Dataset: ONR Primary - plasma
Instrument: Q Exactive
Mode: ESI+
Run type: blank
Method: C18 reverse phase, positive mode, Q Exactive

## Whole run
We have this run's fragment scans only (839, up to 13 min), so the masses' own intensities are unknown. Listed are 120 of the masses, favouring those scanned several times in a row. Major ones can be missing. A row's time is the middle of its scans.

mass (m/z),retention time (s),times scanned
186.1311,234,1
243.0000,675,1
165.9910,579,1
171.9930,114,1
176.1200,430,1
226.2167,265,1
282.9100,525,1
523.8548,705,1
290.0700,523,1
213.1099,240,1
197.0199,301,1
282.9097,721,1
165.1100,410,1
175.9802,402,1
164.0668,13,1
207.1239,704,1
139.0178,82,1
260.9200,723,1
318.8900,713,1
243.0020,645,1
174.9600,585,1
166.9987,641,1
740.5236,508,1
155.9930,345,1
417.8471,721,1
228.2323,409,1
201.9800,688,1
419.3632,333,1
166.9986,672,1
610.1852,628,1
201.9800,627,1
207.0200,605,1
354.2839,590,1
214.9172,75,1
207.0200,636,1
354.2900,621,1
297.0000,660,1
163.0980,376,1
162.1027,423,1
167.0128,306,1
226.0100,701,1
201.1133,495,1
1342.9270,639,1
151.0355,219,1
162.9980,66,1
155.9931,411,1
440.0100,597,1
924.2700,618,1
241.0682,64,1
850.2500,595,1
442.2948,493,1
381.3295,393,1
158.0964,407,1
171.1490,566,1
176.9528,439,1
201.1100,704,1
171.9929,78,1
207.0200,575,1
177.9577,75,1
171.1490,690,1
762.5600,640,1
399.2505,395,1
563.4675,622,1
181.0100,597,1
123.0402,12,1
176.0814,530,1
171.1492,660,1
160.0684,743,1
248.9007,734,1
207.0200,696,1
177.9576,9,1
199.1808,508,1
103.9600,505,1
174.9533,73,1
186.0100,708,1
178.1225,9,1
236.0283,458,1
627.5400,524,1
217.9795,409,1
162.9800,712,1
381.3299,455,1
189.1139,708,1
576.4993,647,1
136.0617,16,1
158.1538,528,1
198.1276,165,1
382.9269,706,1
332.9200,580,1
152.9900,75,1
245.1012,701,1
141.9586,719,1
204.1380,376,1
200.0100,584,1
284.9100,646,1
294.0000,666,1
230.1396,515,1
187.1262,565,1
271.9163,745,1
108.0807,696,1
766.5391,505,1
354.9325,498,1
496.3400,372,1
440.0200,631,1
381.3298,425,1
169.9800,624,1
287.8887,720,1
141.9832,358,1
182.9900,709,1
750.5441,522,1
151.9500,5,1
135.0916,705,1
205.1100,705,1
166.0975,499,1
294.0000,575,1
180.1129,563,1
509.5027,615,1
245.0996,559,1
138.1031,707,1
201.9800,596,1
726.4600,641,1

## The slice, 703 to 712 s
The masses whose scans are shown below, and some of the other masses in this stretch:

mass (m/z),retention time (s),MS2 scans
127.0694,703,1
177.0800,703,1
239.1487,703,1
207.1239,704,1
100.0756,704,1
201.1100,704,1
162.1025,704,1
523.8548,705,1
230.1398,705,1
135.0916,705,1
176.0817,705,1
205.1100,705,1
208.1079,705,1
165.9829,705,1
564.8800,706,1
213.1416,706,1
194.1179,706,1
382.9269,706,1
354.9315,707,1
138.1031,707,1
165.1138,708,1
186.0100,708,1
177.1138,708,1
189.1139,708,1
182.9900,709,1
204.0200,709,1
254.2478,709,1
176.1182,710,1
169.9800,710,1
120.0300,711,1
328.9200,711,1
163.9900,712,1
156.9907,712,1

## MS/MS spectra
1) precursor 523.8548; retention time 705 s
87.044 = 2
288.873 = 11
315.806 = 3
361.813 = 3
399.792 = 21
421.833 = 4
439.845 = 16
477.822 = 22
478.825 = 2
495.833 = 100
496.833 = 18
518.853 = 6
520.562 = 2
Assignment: Likely inorganic or metal-containing ion. Estimated probability 0.80.

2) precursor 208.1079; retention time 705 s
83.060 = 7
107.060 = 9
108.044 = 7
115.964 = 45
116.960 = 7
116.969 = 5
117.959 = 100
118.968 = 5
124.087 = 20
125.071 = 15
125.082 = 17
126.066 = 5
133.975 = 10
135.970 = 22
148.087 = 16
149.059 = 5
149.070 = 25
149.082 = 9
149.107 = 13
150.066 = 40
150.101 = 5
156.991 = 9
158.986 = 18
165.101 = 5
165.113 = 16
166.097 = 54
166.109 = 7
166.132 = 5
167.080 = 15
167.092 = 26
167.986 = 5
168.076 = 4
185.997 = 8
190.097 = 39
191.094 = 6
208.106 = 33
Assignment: Best ion formula, uncertain: C10H14N3O2+.

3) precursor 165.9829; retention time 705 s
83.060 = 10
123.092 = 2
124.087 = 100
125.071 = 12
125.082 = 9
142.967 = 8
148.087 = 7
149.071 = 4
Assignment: Formula: undetermined. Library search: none.

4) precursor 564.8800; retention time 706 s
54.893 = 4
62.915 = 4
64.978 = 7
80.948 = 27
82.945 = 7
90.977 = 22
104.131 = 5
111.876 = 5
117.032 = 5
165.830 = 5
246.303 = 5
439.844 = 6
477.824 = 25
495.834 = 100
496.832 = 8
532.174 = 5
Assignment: Likely inorganic or metal-containing ion. Estimated probability 0.80.

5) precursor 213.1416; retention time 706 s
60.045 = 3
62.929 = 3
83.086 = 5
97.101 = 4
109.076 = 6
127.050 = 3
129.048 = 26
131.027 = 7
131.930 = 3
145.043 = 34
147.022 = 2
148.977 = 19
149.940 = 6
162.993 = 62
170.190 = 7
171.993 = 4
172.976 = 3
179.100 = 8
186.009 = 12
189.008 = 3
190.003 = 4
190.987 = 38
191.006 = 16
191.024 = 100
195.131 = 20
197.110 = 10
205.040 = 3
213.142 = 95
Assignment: Neutral losses: H2O to 195.131. Formula: undetermined. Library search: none.

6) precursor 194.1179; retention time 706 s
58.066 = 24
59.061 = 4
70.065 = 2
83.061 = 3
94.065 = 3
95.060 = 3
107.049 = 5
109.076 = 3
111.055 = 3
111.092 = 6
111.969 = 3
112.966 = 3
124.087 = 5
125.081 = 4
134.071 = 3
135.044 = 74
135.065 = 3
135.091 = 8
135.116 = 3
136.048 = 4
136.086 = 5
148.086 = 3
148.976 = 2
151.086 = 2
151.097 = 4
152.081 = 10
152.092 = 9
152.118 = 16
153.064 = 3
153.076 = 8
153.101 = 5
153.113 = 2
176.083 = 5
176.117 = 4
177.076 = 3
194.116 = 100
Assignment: Neutral losses: C3H9N to 135.044. Tentative formulas, best first: C11H16NO2+, score 0.23. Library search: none.

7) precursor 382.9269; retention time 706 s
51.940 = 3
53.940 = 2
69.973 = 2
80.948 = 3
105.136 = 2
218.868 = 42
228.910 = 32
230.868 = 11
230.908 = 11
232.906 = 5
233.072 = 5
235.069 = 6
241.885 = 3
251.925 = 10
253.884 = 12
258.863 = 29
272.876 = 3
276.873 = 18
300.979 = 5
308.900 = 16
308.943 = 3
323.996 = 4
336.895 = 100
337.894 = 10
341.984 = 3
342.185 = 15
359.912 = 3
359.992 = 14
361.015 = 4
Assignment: Likely inorganic or metal-containing ion. Estimated probability 0.80.

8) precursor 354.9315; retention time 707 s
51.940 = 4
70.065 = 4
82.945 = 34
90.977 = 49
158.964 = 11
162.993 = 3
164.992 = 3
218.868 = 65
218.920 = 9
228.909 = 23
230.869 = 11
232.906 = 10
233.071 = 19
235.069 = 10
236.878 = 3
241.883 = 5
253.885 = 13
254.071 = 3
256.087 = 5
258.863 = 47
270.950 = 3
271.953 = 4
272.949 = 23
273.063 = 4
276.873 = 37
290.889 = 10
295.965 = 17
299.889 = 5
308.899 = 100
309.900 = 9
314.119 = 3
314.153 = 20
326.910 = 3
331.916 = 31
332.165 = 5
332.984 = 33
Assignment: Likely inorganic or metal-containing ion. Estimated probability 0.80.

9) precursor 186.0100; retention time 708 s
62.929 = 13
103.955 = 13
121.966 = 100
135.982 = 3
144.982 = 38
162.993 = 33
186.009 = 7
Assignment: Likely inorganic or metal-containing ion. Estimated probability 0.80.

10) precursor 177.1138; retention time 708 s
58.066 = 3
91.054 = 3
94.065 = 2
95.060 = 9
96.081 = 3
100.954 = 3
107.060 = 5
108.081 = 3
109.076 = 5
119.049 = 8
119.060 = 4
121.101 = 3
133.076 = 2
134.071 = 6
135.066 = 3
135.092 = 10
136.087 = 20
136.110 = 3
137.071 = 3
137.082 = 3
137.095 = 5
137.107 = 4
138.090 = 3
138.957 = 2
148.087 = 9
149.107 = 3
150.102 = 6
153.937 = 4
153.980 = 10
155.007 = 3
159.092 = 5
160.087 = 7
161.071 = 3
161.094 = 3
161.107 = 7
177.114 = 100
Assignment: Best ion formula, uncertain: C9H13N4+. This scan alone may not settle the call. Estimated probability 0.89.
Peak assignments: 58.066 = C3H8N+; 91.054 = C7H7+ (loss of C2H6N4); 94.065 = C6H8N+ (loss of C3H5N3); 95.060 = C5H7N2+ (loss of C4H6N2); 96.081 = C6H10N+ (loss of C3H3N3); 107.060 = C6H7N2+ (loss of C3H6N2); 108.081 = C7H10N+ (loss of C2H3N3); 109.076 = C6H9N2+ (loss of C3H4N2); 119.060 = C7H7N2+ (loss of C2H6N2); 133.076 = C8H9N2+ (loss of CH4N2); 134.071 = C7H8N3+ (loss of C2H5N); 135.066 = C6H7N4+ (loss of C3H6); 135.092 = C8H11N2+ (loss of CH2N2); 136.087 = C7H10N3+ (loss of C2H3N); 137.082 = C6H9N4+ (loss of C3H4); 137.095 = C7H11N3+•; 137.107 = C8H13N2+ (loss of CN2); 138.090 = C6H10N4+•; 148.087 = C8H10N3+ (loss of CH3N); 150.102 = C8H12N3+ (loss of HCN); 160.087 = C9H10N3+ (loss of NH3); 161.094 = C9H11N3+•; 177.114 = precursor

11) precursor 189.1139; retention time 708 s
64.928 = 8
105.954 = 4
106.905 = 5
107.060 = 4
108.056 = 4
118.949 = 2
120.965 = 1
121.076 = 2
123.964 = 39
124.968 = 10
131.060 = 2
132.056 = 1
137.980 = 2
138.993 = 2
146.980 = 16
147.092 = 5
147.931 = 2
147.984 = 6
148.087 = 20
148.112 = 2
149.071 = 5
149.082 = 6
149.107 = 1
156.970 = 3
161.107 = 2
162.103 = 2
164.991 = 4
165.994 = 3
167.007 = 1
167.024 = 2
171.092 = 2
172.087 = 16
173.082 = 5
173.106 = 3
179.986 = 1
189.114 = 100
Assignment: Composition C10H13N4+; not identified further. This scan alone may not settle the call.

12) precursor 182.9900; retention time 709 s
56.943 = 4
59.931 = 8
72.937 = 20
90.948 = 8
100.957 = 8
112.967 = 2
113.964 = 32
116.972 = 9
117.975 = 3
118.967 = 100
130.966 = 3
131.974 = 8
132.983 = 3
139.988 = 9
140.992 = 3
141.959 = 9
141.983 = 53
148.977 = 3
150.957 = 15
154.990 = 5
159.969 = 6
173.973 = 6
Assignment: Likely inorganic or metal-containing ion. Estimated probability 0.80.

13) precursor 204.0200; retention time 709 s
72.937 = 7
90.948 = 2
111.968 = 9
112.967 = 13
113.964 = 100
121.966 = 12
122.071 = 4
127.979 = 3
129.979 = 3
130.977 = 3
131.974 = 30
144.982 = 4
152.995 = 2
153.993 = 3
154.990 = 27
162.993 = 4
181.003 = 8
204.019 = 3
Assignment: Likely inorganic or metal-containing ion. Estimated probability 0.80.

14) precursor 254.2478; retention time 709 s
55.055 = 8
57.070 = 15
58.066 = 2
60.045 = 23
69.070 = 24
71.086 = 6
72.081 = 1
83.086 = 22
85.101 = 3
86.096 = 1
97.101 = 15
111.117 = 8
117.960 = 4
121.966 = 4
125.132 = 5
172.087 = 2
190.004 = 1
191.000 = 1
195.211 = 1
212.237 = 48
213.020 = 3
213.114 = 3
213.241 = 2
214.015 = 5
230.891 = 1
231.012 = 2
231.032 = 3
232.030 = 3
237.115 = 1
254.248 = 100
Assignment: C16H32NO+; most likely C16H31NO as [M+H]+. No structure assigned. Estimated probability 0.80.
Peak assignments: 55.055 = C4H7+; 57.070 = C4H9+; 58.066 = C3H8N+; 60.045 = C2H6NO+; 69.070 = C5H9+; 71.086 = C5H11+; 83.086 = C6H11+; 85.101 = C6H13+; 97.101 = C7H13+; 111.117 = C8H15+; 125.132 = C9H17+; 212.237 = C14H30N+ (loss of C2H2O); 254.248 = precursor

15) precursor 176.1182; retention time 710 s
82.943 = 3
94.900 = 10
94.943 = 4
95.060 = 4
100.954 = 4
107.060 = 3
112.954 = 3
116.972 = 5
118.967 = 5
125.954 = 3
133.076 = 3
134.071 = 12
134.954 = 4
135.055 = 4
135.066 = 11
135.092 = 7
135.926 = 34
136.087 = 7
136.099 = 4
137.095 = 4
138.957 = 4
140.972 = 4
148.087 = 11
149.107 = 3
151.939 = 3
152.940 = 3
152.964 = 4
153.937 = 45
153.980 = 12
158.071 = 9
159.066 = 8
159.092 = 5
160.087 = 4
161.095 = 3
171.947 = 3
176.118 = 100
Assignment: Best ion formula, uncertain: C10H14N3+. This scan alone may not settle the call.

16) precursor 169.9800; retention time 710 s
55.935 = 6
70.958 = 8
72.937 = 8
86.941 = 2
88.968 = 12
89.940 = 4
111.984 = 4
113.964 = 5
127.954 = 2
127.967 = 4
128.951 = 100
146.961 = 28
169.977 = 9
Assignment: Likely inorganic or metal-containing ion. Estimated probability 0.80.

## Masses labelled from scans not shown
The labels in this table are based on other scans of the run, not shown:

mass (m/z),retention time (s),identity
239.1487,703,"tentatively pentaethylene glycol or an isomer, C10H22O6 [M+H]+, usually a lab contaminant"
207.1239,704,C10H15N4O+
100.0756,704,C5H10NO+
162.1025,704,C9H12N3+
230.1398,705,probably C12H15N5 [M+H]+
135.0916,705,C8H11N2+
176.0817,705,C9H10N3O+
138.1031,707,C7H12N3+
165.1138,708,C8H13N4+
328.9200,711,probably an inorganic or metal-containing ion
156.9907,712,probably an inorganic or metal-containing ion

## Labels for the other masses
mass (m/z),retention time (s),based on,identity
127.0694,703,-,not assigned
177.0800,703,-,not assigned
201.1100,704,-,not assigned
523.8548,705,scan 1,probably an inorganic or metal-containing ion
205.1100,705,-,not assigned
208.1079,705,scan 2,tentatively C10H14N3O2+
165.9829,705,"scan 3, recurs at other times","not assigned (perhaps background, or a peak's tail)"
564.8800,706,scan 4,probably an inorganic or metal-containing ion
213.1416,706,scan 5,not assigned
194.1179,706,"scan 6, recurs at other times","not assigned (perhaps background, or a peak's tail)"
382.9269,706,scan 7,probably an inorganic or metal-containing ion
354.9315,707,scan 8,probably an inorganic or metal-containing ion
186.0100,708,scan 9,probably an inorganic or metal-containing ion
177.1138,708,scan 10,tentatively C9H13N4+
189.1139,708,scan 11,probably C10H13N4+
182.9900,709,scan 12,probably an inorganic or metal-containing ion
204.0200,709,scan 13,probably an inorganic or metal-containing ion
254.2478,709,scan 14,probably C16H31NO [M+H]+
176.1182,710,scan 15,tentatively C10H14N3+
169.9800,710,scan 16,probably an inorganic or metal-containing ion
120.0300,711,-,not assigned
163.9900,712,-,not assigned